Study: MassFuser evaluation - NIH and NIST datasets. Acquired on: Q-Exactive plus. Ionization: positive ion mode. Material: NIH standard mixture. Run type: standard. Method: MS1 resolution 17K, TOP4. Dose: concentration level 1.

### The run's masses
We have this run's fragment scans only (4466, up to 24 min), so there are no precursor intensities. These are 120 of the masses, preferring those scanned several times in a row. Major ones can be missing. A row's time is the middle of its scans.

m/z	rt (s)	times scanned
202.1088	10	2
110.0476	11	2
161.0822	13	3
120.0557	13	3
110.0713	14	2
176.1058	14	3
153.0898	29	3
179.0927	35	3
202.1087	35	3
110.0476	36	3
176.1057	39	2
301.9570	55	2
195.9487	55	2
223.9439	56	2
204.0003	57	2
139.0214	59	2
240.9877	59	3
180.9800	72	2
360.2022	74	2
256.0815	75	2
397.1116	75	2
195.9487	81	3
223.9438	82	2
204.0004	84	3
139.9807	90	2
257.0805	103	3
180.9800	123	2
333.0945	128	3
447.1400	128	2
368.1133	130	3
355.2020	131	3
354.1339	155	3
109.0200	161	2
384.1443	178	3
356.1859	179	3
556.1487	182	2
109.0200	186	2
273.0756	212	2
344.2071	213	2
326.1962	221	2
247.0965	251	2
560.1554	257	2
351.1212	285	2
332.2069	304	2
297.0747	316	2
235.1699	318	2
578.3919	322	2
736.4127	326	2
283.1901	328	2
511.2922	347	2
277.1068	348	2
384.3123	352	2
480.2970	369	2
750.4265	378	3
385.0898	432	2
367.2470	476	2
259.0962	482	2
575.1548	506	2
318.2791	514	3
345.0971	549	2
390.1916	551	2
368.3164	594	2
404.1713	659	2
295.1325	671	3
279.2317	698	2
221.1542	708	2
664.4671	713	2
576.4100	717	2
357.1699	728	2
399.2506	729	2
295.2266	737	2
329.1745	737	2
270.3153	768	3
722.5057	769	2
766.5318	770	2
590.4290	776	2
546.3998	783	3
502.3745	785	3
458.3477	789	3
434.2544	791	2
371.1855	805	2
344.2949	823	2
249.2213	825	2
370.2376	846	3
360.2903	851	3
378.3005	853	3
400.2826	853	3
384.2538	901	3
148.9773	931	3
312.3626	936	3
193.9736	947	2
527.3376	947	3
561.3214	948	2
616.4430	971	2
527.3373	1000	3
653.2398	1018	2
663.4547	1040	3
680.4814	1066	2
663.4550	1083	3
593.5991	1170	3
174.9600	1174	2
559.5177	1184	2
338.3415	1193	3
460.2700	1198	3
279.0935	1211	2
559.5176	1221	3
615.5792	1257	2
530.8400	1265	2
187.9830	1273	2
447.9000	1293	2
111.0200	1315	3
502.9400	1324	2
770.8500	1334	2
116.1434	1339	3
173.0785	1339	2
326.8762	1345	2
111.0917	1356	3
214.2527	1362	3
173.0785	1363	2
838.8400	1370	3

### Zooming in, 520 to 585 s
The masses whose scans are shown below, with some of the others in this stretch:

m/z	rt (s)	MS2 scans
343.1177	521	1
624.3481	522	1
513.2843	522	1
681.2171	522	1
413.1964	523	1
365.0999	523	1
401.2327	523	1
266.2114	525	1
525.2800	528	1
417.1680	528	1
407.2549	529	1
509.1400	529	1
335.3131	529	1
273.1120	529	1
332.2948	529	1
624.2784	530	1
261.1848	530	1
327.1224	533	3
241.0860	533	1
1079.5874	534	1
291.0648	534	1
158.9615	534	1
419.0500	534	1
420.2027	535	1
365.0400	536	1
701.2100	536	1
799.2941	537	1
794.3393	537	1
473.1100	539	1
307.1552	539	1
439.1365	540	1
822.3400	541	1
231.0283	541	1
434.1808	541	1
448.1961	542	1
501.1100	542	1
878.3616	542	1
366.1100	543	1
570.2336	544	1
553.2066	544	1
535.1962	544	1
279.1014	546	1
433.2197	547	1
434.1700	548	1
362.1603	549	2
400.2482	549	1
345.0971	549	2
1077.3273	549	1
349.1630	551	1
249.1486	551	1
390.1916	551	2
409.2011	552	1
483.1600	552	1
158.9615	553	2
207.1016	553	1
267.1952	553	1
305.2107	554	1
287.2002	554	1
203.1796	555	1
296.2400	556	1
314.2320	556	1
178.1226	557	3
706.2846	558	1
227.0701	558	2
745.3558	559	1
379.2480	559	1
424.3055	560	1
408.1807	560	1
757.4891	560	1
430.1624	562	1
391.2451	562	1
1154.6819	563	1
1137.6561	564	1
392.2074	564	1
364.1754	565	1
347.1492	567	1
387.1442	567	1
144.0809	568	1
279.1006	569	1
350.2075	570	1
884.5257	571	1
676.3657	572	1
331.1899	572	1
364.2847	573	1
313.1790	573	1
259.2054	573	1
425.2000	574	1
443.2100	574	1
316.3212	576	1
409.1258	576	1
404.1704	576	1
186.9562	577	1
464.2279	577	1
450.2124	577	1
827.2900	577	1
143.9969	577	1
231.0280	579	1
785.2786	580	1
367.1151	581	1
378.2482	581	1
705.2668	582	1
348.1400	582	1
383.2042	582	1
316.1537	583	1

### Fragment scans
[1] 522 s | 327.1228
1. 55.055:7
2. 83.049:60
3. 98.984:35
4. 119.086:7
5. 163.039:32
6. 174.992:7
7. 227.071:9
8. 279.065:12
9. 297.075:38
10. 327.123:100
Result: Likely formula C19H18O5 ([M+H]+, ion C19H19O5+). Confidence 0.75.
Chance of each structure for C19H18O5 [M+H]+:
Geiparvarin, CC(=CCOc1ccc2ccc(=O)oc2c1)C1=CC(=O)C(C)(C)O1: 0.43
CC(=CCOc1ccc2ccc(=O)oc2c1)CC1C=C(C)C(=O)O1: 0.07
CC(=CCOc1ccc2ccc(=O)oc2c1)C(=O)C#CC(C)(C)O: 0.06
CC(C=CC1=CC(=O)C(C)(C)O1)Oc1ccc2ccc(=O)oc2c1: 0.06
none of these: 0.38
Assigned peaks:
m/z 55.055 C4H7+
m/z 83.049 C5H7O+
m/z 119.086 C9H11+
m/z 163.039 C9H7O3+
m/z 227.071 C14H11O3+
m/z 279.065 C17H11O4+
m/z 297.075 C17H13O5+
m/z 327.123 C19H19O5+ precursor

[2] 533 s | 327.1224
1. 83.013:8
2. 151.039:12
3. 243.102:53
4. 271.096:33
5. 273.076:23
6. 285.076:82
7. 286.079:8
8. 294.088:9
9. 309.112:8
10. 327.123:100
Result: Tentative: Unguinol (C19H18O5, [M+H]+), c1(O)cc(C)c2c(c1)Oc1c(C(C)=CC)cc(O)c(C)c1OC2=O, or a close isomer. Belongs to Phenylpropanoids and polyketides > Depsides and depsidones.
Assigned peaks:
m/z 83.013 C4H3O2+
m/z 151.039 C8H7O3+
m/z 243.102 C15H15O3+
m/z 271.096 C16H15O4+
m/z 273.076 C15H13O5+
m/z 285.076 C16H13O5+
m/z 294.088 C18H14O4+•
m/z 309.112 C19H17O4+
m/z 327.123 C19H19O5+ precursor

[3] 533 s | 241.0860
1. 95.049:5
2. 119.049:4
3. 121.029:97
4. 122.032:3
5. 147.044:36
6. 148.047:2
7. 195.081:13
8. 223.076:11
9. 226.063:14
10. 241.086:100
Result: [M+H]+, C15H12O3, O=C1CC(c2ccc(O)cc2)Oc2ccccc21, 4'-Hydroxyflavanone [level 2] The spectrum does not separate it from 2',4-Dihydroxychalcone (O=C(C=Cc1ccc(O)cc1)c1ccccc1O). Belongs to Phenylpropanoids and polyketides / Flavonoids.
Assigned peaks:
m/z 121.029 C7H5O2+
m/z 147.044 C9H7O2+
m/z 195.081 C14H11O+
m/z 223.076 C15H11O2+
m/z 226.063 C14H10O3+•
m/z 241.086 C15H13O3+ precursor

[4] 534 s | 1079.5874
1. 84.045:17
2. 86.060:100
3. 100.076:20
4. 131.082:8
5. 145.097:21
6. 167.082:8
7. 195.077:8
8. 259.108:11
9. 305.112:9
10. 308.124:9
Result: Level 2: Pneumocandin A0 | C51H82N8O17 | [M+H]+ | C(C)C(C)CC(C)CCCCCCCCC(O)=NC1CC(O)C(O)N=C(O)C2C(O)C(C)CN2C(=O)C(C(O)CC(=N)O)N=C(O)C(C(O)C(O)c2ccc(O)cc2)N=C(O)C2CC(O)CN2C(=O)C(C(C)O)N=C1O Chain, branch and double-bond positions are not determined. Compound class: Organic acids and derivatives > Carboxylic acids and derivatives.
Assigned peaks:
m/z 84.045 C4H6NO+
m/z 86.060 C4H8NO+
m/z 100.076 C5H10NO+
m/z 131.082 C5H11N2O2+
m/z 145.097 C6H13N2O2+
m/z 167.082 C8H11N2O2+
m/z 195.077 C9H11N2O3+
m/z 259.108 C14H15N2O3+
m/z 308.124 C14H18N3O5+

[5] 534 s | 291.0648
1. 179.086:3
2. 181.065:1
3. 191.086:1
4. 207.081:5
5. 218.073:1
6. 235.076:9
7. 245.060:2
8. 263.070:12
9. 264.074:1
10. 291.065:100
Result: Likely formula C18H10O4 ([M+H]+, ion C18H11O4+). Confidence 0.90.
Chance of each structure for C18H10O4 [M+H]+:
8-(2-oxochromen-8-yl)chromen-2-one, O=c1ccc2cccc(-c3cccc4ccc(=O)oc34)c2o1: 0.26
Lachnanthopyrone, O=C1C(O)=Cc2coc(=O)c3ccc(-c4ccccc4)c1c23: 0.07
7-oxo-3-phenylfuro[3,2-g]chromene-5-carbaldehyde, O=Cc1cc(=O)oc2cc3occ(-c4ccccc4)c3cc12: 0.05
none of these: 0.62
Assigned peaks:
m/z 191.086 C15H11+
m/z 207.081 C15H11O+
m/z 218.073 C16H10O+•
m/z 235.076 C16H11O2+
m/z 245.060 C17H9O2+
m/z 263.070 C17H11O3+
m/z 291.065 C18H11O4+ precursor

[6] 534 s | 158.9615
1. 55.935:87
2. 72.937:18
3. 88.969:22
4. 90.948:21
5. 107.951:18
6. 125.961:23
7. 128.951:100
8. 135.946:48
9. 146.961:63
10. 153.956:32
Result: Reads as salt cluster ion. Confidence 0.80.

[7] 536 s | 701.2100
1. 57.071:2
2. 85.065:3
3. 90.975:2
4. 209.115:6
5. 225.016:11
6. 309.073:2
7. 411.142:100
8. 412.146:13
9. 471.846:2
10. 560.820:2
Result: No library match. Candidate ion formulas, none certain: C38H34N2NaO10+, score 0.15.

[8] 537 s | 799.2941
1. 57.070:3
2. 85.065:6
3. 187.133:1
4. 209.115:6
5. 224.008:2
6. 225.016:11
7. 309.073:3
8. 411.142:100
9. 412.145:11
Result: Ion formula C42H48NaO14+; adduct and structure open. Confidence 0.99. Class: Coumarins and derivatives.
Assigned peaks:
m/z 85.065 C5H9O+
m/z 209.115 C10H18NaO3+
m/z 225.016 C11H6NaO4+
m/z 411.142 C21H24NaO7+

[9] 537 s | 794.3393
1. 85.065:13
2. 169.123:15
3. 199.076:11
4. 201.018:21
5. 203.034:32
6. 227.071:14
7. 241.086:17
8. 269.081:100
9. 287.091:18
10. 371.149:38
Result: Ion formula C42H52NO14+; adduct and structure open. This ion alone may not settle the call. Confidence 0.96.
Assigned peaks:
m/z 85.065 C5H9O+
m/z 169.123 C10H17O2+
m/z 199.076 C13H11O2+
m/z 203.034 C11H7O4+
m/z 227.071 C14H11O3+
m/z 241.086 C15H13O3+
m/z 269.081 C16H13O4+
m/z 287.091 C16H15O5+
m/z 371.149 C21H23O6+

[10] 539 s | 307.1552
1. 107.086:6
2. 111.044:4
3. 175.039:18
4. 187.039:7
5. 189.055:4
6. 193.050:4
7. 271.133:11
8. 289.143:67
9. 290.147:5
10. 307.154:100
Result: Likely formula C17H22O5 ([M+H]+, ion C17H23O5+). Confidence 0.93.
Assigned peaks:
m/z 107.086 C8H11+
m/z 111.044 C6H7O2+
m/z 175.039 C10H7O3+
m/z 189.055 C11H9O3+
m/z 193.050 C10H9O4+
m/z 271.133 C17H19O3+
m/z 289.143 C17H21O4+
m/z 307.154 C17H23O5+ precursor

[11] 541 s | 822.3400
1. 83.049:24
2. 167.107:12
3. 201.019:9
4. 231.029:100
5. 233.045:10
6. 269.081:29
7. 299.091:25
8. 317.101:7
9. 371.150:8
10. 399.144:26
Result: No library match. No formula scored well. Small ions: 83.049 C5H7O+.

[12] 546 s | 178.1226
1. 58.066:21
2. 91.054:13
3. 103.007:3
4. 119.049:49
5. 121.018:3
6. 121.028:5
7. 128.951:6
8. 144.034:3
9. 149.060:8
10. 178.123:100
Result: Likely trimethyl(phenacyl)azanium, C[N+](C)(C)CC(=O)c1ccccc1 (C11H16NO, [M]+). This scan alone may not settle the call. Confidence 0.72.
Chance of each structure for C11H16NO [M]+:
trimethyl(phenacyl)azanium, C[N+](C)(C)CC(=O)c1ccccc1: 0.72
none of these: 0.28
Assigned peaks:
m/z 58.066 C3H8N+ dimethyliminium
m/z 91.054 C7H7+
m/z 119.049 C8H7O+
m/z 178.123 C11H16NO+ precursor

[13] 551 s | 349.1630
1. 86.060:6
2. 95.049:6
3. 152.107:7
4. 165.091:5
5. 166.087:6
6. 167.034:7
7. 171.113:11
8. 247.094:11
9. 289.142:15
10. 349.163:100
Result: Likely formula C17H26O6 ([M+Na]+, ion C17H26NaO6+). This scan alone may not settle the call. Confidence 0.87.
Chance of each structure for C17H26O6 [M+Na]+:
CC(=O)OC1C=C(CO)C(=O)C(OC(=O)CC(C)C)C1C(C)C: 0.27
CCC(C)C(=O)OC1C=C(CO)C(=O)C(OC(C)=O)C1C(C)C: 0.09
CCC(C)C(=O)OC1C(=O)C(CO)=CC(OC(C)=O)C1C(C)C: 0.04
none of these: 0.60
Assigned peaks:
m/z 95.049 C6H7O+
m/z 165.091 C10H13O2+
m/z 167.034 C8H7O4+
m/z 247.094 C12H16NaO4+
m/z 289.142 C15H22NaO4+
m/z 349.163 C17H26NaO6+ precursor

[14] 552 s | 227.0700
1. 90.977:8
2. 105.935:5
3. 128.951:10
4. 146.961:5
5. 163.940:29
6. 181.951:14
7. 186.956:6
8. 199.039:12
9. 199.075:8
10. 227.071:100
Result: Tentative composition C14H11O3+.

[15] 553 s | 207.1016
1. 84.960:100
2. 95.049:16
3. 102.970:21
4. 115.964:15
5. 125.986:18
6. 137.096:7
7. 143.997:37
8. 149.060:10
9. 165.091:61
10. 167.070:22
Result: Ion formula C12H15O3+; adduct and structure open. Some main peaks are unassigned, so the spectrum may be mixed.

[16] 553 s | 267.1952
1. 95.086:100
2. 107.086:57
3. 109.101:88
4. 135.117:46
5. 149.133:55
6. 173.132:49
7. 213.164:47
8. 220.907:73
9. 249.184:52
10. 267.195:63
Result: Likely formula C16H26O3 ([M+H]+, ion C16H27O3+). Confidence 0.82.
Chance of each structure for C16H26O3 [M+H]+:
Juvenile hormone II acid, CCC1(C)OC1CCC(C)=CCCC(C)=CC(=O)O: 0.06
CC1COC2CC(C)(O)C3CC4C(C)CCC1C24O3: 0.06
COC(=O)C=C(C)CCC=C(C)CCC1OC1(C)C: 0.05
none of these: 0.83
Assigned peaks:
m/z 95.086 C7H11+
m/z 107.086 C8H11+
m/z 109.101 C8H13+
m/z 135.117 C10H15+
m/z 149.133 C11H17+
m/z 173.132 C13H17+
m/z 213.164 C16H21+
m/z 249.184 C16H25O2+
m/z 267.195 C16H27O3+ precursor

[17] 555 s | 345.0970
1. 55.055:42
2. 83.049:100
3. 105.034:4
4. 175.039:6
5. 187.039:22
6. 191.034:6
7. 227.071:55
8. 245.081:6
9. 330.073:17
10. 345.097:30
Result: [M+H]+ of C18H16O7; a weak lead is Pachypodol, COc1cc(O)c2c(=O)c(OC)c(-c3ccc(O)c(OC)c3)oc2c1 or something close to it. Confidence 0.61. Class: Flavonoids.
Chance of each structure for C18H16O7 [M+H]+:
Pachypodol, COc1cc(O)c2c(=O)c(OC)c(-c3ccc(O)c(OC)c3)oc2c1: 0.38
Ayanin, COc1cc(O)c2c(=O)c(OC)c(-c3ccc(OC)c(O)c3)oc2c1: 0.03
none of these: 0.59
Assigned peaks:
m/z 55.055 C4H7+
m/z 83.049 C5H7O+
m/z 105.034 C7H5O+
m/z 175.039 C10H7O3+
m/z 187.039 C11H7O3+
m/z 191.034 C10H7O4+
m/z 227.071 C14H11O3+
m/z 245.081 C14H13O4+
m/z 330.073 C17H14O7+•
m/z 345.097 C18H17O7+ precursor

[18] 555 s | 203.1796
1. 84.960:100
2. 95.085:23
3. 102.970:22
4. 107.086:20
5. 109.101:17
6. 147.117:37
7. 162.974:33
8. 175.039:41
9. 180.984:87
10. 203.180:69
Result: Tentative composition C15H23+. May be an in-source fragment. Some main peaks are unassigned, so the spectrum may be mixed.

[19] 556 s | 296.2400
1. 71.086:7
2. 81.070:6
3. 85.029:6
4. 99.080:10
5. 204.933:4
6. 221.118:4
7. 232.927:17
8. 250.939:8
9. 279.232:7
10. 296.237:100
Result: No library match. No formula scored well. Small ions: 85.029 C4H5O2+, 81.070 C6H9+, 71.086 C5H11+.

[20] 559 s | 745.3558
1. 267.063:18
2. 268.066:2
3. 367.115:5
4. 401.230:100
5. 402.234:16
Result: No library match. Candidate ion formulas, none certain: C36H58O14P+, score 0.19.

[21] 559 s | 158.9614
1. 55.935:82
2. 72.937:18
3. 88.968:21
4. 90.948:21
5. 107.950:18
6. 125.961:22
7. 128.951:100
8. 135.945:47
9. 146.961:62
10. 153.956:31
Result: Reads as salt cluster ion. Confidence 0.80.

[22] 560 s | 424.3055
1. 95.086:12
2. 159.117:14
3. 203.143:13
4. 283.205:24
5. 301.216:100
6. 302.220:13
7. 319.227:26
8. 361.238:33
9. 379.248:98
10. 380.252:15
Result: Ion formula C24H42NO5+; adduct and structure open. Confidence 0.92.
Assigned peaks:
m/z 95.086 C7H11+
m/z 159.117 C12H15+
m/z 203.143 C14H19O+
m/z 319.227 C20H31O3+
m/z 361.238 C22H33O4+
m/z 379.248 C22H35O5+

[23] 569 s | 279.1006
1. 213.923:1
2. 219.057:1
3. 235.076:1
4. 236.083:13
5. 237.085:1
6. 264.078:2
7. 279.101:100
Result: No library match. Candidate ion formulas, none certain: C13H16ClN4O+, score 0.76; C18H15O3+, score 0.12. If right, neutral C13H15ClN4O, [M+H]+.

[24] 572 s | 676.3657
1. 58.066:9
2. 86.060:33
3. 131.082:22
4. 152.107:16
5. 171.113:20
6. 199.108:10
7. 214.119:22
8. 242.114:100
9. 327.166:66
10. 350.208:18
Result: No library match. No formula scored well. Small ions: 152.107 C9H14NO+, 131.082 C5H11N2O2+, 86.060 C4H8NO+, 58.066 C3H8N+.

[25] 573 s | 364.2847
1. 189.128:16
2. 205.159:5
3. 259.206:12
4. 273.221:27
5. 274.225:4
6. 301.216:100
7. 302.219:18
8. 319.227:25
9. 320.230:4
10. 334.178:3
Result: Likely formula C22H34O3 ([M+NH4]+, ion C22H38NO3+). Confidence 0.84.
Assigned peaks:
m/z 189.128 C13H17O+
m/z 205.159 C14H21O+
m/z 259.206 C18H27O+
m/z 273.221 C19H29O+
m/z 301.216 C20H29O2+
m/z 319.227 C20H31O3+

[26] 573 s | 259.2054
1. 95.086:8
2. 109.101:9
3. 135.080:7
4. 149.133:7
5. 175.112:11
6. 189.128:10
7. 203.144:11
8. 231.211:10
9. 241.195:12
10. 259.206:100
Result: Ion formula C18H27O+; adduct and structure open. Confidence 1.00.
Assigned peaks:
m/z 95.086 C7H11+
m/z 109.101 C8H13+
m/z 135.080 C9H11O+
m/z 149.133 C11H17+
m/z 175.112 C12H15O+
m/z 189.128 C13H17O+
m/z 203.144 C14H19O+
m/z 231.211 C17H27+
m/z 241.195 C18H25+
m/z 259.206 C18H27O+ precursor

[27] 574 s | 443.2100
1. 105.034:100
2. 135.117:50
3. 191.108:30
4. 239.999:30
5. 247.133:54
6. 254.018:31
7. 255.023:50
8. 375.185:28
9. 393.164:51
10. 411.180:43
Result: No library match. No formula scored well. Small ions: 135.117 C10H15+.

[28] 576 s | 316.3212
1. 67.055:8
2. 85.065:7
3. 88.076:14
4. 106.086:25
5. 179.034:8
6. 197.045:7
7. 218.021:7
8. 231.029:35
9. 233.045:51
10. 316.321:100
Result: Ion formula C19H42NO2+; adduct and structure open. This scan alone may not settle the call.

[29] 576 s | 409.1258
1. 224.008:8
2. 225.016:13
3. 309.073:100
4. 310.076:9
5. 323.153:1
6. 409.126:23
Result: Likely CC=C(C)C(=O)OC(COc1c2occc2cc2ccc(=O)oc12)C(C)(C)O or a close isomer (C21H22O7, [M+Na]+). Confidence 0.82. Class: Coumarins and derivatives.
Chance of each structure for C21H22O7 [M+Na]+:
CC=C(C)C(=O)OC(COc1c2occc2cc2ccc(=O)oc12)C(C)(C)O: 0.14
CC=C(C)C(=O)OC(C)(C)C(O)COc1c2occc2cc2ccc(=O)oc12: 0.06
none of these: 0.80
Assigned peaks:
m/z 225.016 C11H6NaO4+
m/z 309.073 C16H14NaO5+
m/z 409.126 C21H22NaO7+ precursor

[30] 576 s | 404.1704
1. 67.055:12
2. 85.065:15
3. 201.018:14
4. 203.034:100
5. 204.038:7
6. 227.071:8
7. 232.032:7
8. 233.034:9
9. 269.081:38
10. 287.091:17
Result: Comes out with scan 29, and together they fit one molecule, C21H22O7, as [M+Na]+ there and [M+NH4]+ here. [M+NH4]+ of C21H22O7; a weak lead is CC=C(C)C(=O)OC(COc1c2occc2cc2ccc(=O)oc12)C(C)(C)O or something close to it. Confidence 0.60. Class: Coumarins and derivatives.
Assigned peaks:
m/z 67.055 C5H7+
m/z 85.065 C5H9O+
m/z 203.034 C11H7O4+
m/z 227.071 C14H11O3+
m/z 269.081 C16H13O4+
m/z 287.091 C16H15O5+

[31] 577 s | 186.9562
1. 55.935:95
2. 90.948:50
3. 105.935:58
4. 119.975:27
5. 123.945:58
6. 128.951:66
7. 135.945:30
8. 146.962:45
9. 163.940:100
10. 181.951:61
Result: Reads as inorganic or metal-containing ion. Confidence 0.80.

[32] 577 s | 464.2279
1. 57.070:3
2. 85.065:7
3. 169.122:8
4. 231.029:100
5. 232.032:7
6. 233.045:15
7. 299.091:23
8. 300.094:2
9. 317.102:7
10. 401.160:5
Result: Likely formula C24H30O8 ([M+NH4]+, ion C24H34NO8+). Confidence 0.99. Class: Coumarins and derivatives.
Chance of each structure for C24H30O8 [M+NH4]+:
CCOC(C)(C)C(COc1c2occc2c(OC)c2ccc(=O)oc12)OC(=O)CC(C)C (in silico): 0.22
none of these: 0.78
Assigned peaks:
m/z 85.065 C5H9O+
m/z 169.122 C10H17O2+
m/z 231.029 C12H7O5+
m/z 233.045 C12H9O5+
m/z 317.102 C17H17O6+
m/z 401.160 C22H25O7+

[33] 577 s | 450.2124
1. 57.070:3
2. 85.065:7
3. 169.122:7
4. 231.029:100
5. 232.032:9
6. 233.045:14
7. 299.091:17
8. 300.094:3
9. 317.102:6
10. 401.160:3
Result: Likely formula C23H28O8 ([M+NH4]+, ion C23H32NO8+). Confidence 0.97. Class: Coumarins and derivatives.
Chance of each structure for C23H28O8 [M+NH4]+:
COc1c2ccoc2c(OCC(OC(=O)CC(C)C)C(C)(C)OC)c2oc(=O)ccc12 (in silico): 0.19
none of these: 0.81
Assigned peaks:
m/z 85.065 C5H9O+
m/z 169.122 C10H17O2+
m/z 231.029 C12H7O5+
m/z 233.045 C12H9O5+
m/z 317.102 C17H17O6+

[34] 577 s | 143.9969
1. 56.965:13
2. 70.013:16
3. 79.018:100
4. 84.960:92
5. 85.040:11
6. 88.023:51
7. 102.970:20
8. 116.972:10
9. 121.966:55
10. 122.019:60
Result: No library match. No formula scored well. Small ions: 79.018 C5H3O+.

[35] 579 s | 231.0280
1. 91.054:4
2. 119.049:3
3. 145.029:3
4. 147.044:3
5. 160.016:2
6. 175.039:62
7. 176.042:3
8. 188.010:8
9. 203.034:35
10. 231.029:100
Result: Ion formula C12H7O5+; adduct and structure open. Confidence 1.00.
Assigned peaks:
m/z 145.029 C9H5O2+
m/z 147.044 C9H7O2+
m/z 175.039 C10H7O3+
m/z 203.034 C11H7O4+
m/z 231.029 C12H7O5+ precursor

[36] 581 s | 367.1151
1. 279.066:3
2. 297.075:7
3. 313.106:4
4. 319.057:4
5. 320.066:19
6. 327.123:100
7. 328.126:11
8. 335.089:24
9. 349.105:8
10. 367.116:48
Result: Likely formula C19H20O6 ([M+Na]+, ion C19H20NaO6+). Confidence 0.94.
Assigned peaks:
m/z 327.123 C19H19O5+
m/z 335.089 C18H16NaO5+
m/z 349.105 C19H18NaO5+
m/z 367.116 C19H20NaO6+ precursor

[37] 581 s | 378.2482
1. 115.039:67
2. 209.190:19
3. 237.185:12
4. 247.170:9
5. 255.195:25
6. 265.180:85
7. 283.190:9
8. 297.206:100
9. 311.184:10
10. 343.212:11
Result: [M+NH4]+ of C18H32O7; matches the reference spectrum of C(CC(O)(C(=O)O)C(CCCCCCCCCC)C(=O)O)C(=O)OC. Branching and double-bond position are not determined by this spectrum. (Organic acids and derivatives / Carboxylic acids and derivatives).
Assigned peaks:
m/z 115.039 C5H7O3+
m/z 209.190 C14H25O+
m/z 237.185 C15H25O2+
m/z 247.170 C16H23O2+
m/z 255.195 C15H27O3+
m/z 265.180 C16H25O3+
m/z 283.190 C16H27O4+
m/z 297.206 C17H29O4+
m/z 343.212 C18H31O6+

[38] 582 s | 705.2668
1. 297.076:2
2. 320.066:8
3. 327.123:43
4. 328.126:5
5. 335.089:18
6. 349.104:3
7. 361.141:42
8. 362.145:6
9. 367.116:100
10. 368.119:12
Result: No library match. Candidate ion formulas, none certain: C37H41N2O12+, score 0.08.

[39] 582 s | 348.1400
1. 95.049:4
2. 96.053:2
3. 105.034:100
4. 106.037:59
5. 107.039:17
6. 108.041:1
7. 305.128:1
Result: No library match. Candidate ion formulas, none certain: C13H22N3O8+, score 0.39.

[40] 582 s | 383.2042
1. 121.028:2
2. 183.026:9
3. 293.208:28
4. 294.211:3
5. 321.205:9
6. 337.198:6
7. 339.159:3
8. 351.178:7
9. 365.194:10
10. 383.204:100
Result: Elutes with scan 37, and together they fit one molecule, C18H32O7, as [M+NH4]+ there and [M+Na]+ here. [M+Na]+ of C18H32O7; a weak lead is CCCCCCCCCCC(C(=O)O)C(O)(CCC(=O)OC)C(=O)O or something close to it. Confidence 0.58. Class: Carboxylic acids and derivatives.
Chance of each structure for C18H32O7 [M+Na]+:
CCCCCCCCCCC(C(=O)O)C(O)(CCC(=O)OC)C(=O)O: 0.28
2-(6-ethoxycarbonylundecan-6-yl)-2-hydroxybutanedioic acid, CCCCCC(CCCCC)(C(=O)OCC)C(O)(CC(=O)O)C(=O)O: 0.06
3,5-diethyl-4-hydroxyundecane-2,3,4-tricarboxylic acid, CCCCCCC(CC)(C(=O)O)C(O)(C(=O)O)C(CC)(CC)C(=O)O: 0.03
none of these: 0.63
Assigned peaks:
m/z 121.028 C7H5O2+
m/z 183.026 C6H8NaO5+
m/z 293.208 C16H30NaO3+
m/z 321.205 C17H30NaO4+
m/z 337.198 C17H30NaO5+
m/z 351.178 C17H28NaO6+
m/z 365.194 C18H30NaO6+
m/z 383.204 C18H32NaO7+ precursor

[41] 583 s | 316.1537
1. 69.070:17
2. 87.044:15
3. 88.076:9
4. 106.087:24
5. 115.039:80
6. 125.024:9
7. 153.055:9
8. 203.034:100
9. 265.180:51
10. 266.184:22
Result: Tentative composition C18H22NO4+. This scan alone may not settle the call. Confidence 0.73.
Assigned peaks:
m/z 69.070 C5H9+
m/z 87.044 C4H7O2+
m/z 88.076 C4H10NO+
m/z 106.087 C4H12NO2+
m/z 115.039 C5H7O3+
m/z 125.024 C6H5O3+
m/z 153.055 C8H9O3+
m/z 203.034 C11H7O4+

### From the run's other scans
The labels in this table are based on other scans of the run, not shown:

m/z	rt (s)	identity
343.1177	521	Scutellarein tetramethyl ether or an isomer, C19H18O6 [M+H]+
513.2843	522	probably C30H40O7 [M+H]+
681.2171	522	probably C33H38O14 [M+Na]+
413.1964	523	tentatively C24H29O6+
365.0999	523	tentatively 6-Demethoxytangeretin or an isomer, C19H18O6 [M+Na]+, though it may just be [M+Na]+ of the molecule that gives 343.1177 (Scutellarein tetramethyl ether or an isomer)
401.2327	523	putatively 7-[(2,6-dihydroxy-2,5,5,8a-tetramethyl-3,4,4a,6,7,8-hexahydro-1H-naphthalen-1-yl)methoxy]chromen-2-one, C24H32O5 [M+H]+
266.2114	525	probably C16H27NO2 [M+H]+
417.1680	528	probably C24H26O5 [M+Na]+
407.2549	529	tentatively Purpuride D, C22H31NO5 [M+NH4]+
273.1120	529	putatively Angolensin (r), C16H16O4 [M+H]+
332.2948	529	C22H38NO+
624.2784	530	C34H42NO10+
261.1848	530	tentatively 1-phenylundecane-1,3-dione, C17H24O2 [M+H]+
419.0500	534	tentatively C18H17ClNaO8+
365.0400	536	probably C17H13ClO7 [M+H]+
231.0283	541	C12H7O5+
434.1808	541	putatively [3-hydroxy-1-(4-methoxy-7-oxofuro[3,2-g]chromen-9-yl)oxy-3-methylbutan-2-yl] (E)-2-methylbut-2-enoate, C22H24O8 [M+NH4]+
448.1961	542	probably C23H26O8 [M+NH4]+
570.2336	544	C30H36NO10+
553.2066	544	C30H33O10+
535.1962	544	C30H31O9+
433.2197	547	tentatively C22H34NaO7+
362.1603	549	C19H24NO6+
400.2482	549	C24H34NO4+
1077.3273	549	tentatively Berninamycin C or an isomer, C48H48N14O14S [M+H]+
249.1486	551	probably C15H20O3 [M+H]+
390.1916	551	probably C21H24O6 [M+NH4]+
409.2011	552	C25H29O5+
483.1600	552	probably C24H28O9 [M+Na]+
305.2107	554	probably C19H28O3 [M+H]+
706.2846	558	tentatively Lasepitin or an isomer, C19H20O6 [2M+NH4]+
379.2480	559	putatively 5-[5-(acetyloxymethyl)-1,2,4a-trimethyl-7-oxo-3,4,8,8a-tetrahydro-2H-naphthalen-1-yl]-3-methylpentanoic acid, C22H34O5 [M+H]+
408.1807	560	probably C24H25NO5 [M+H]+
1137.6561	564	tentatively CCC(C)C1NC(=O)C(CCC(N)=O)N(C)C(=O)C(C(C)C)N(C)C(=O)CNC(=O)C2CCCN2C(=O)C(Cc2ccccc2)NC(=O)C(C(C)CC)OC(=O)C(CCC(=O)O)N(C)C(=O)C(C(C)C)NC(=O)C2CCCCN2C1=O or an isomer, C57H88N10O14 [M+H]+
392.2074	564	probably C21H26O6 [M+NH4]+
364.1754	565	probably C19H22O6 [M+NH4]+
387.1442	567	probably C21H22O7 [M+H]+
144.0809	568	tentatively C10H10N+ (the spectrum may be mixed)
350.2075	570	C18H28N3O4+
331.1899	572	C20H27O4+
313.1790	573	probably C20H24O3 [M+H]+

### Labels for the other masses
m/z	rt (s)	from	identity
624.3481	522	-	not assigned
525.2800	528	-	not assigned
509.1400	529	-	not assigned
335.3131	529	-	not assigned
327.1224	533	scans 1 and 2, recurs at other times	tentatively Unguinol or an isomer, C19H18O5 [M+H]+ (perhaps background, or a peak's tail)
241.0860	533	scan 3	putatively 4'-Hydroxyflavanone or an isomer, C15H12O3 [M+H]+
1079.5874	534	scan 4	putatively Pneumocandin A0 or an isomer, C51H82N8O17 [M+H]+
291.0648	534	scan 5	probably C18H10O4 [M+H]+
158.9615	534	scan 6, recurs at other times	probably a salt cluster ion (perhaps background, or a peak's tail)
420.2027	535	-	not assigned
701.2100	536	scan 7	not assigned
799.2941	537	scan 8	C42H48NaO14+
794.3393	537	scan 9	probably C42H52NO14+
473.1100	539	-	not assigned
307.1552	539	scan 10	probably C17H22O5 [M+H]+
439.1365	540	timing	probably [M+Na]+ of the molecule that gives 434.1808 (C22H24O8)
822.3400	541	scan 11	not assigned
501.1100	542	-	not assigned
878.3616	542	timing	probably [2M+NH4]+ of the molecule that gives 448.1961 (C23H26O8)
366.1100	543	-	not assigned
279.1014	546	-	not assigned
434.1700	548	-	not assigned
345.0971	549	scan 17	tentatively Pachypodol or an isomer, C18H16O7 [M+H]+
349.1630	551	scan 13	probably C17H26O6 [M+Na]+
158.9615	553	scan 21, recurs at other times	probably a salt cluster ion (perhaps background, or a peak's tail)
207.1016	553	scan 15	probably C12H15O3+ (the spectrum may be mixed)
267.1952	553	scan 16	probably C16H26O3 [M+H]+
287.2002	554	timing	probably [M+H-H2O]+ of the molecule that gives 305.2107 (C19H28O3)
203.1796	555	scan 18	tentatively C15H23+ (the spectrum may be mixed)
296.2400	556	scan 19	not assigned
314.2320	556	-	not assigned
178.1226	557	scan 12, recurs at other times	likely trimethyl(phenacyl)azanium, C11H16NO [M]+ (perhaps background, or a peak's tail)
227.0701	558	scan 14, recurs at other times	tentatively C14H11O3+ (perhaps background, or a peak's tail)
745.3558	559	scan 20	not assigned
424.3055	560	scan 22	C24H42NO5+
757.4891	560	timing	probably [2M+H]+ of the molecule that gives 379.2480 (C22H34O5)
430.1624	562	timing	probably [M+Na]+ of the molecule that gives 408.1807 (C24H25NO5)
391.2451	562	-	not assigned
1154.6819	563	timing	probably [M+NH4]+ of the molecule that gives 1137.6561 (C57H88N10O14)
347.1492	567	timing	probably [M+H]+ of the molecule that gives 364.1754 (C19H22O6)
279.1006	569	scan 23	not assigned
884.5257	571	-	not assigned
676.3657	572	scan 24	not assigned
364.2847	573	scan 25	probably C22H34O3 [M+NH4]+
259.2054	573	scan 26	C18H27O+
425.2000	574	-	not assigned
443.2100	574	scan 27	not assigned
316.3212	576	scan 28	probably C19H42NO2+
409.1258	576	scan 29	likely CC=C(C)C(=O)OC(COc1c2occc2cc2ccc(=O)oc12)C(C)(C)O or an isomer, C21H22O7 [M+Na]+
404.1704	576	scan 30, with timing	probably [M+NH4]+ of the molecule that gives 409.1258 (C21H22O7)
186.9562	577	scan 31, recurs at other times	probably an inorganic or metal-containing ion (perhaps background, or a peak's tail)
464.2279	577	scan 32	probably C24H30O8 [M+NH4]+
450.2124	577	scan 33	probably C23H28O8 [M+NH4]+
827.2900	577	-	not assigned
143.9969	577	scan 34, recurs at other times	not assigned (perhaps background, or a peak's tail)
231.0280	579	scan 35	C12H7O5+
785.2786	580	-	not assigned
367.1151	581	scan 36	probably C19H20O6 [M+Na]+
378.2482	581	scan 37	putatively CCCCCCCCCCC(C(=O)O)C(O)(CCC(=O)OC)C(=O)O or an isomer, C18H32O7 [M+NH4]+
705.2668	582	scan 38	not assigned
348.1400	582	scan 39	not assigned
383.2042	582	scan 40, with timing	probably [M+Na]+ of the molecule that gives 378.2482 (putatively CCCCCCCCCCC(C(=O)O)C(O)(CCC(=O)OC)C(=O)O or an isomer)
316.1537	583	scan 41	tentatively C18H22NO4+

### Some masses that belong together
- At 541 s, 2 masses probably come from one molecule, putatively [3-hydroxy-1-(4-methoxy-7-oxofuro[3,2-g]chromen-9-yl)oxy-3-methylbutan-2-yl] (E)-2-methylbut-2-enoate (C22H24O8): 434.1808 [M+NH4]+ and 439.1365 [M+Na]+.
- At 542 s, 2 masses probably come from one molecule, C23H26O8: 448.1961 [M+NH4]+ and 878.3616 [2M+NH4]+.
- At 554 s, 2 masses probably come from one molecule, C19H28O3: 305.2107 [M+H]+ and 287.2002 [M+H-H2O]+.
- At 559 s, 2 masses probably come from one molecule, putatively 5-[5-(acetyloxymethyl)-1,2,4a-trimethyl-7-oxo-3,4,8,8a-tetrahydro-2H-naphthalen-1-yl]-3-methylpentanoic acid (C22H34O5): 379.2480 [M+H]+ and 757.4891 [2M+H]+.
- At 560 s, 2 masses probably come from one molecule, C24H25NO5: 408.1807 [M+H]+ and 430.1624 [M+Na]+.
- At 564 s, 2 masses probably come from one molecule, tentatively CCC(C)C1NC(=O)C(CCC(N)=O)N(C)C(=O)C(C(C)C)N(C)C(=O)CNC(=O)C2CCCN2C(=O)C(Cc2ccccc2)NC(=O)C(C(C)CC)OC(=O)C(CCC(=O)O)N(C)C(=O)C(C(C)C)NC(=O)C2CCCCN2C1=O or an isomer (C57H88N10O14): 1137.6561 [M+H]+ and 1154.6819 [M+NH4]+.
- At 565 s, 2 masses probably come from one molecule, C19H22O6: 364.1754 [M+NH4]+ and 347.1492 [M+H]+.
- At 576 s, 2 masses probably come from one molecule, likely CC=C(C)C(=O)OC(COc1c2occc2cc2ccc(=O)oc12)C(C)(C)O or an isomer (C21H22O7): 409.1258 [M+Na]+ and 404.1704 [M+NH4]+.
- At 581 s, 2 masses probably come from one molecule, putatively CCCCCCCCCCC(C(=O)O)C(O)(CCC(=O)OC)C(=O)O or an isomer (C18H32O7): 378.2482 [M+NH4]+ and 383.2042 [M+Na]+.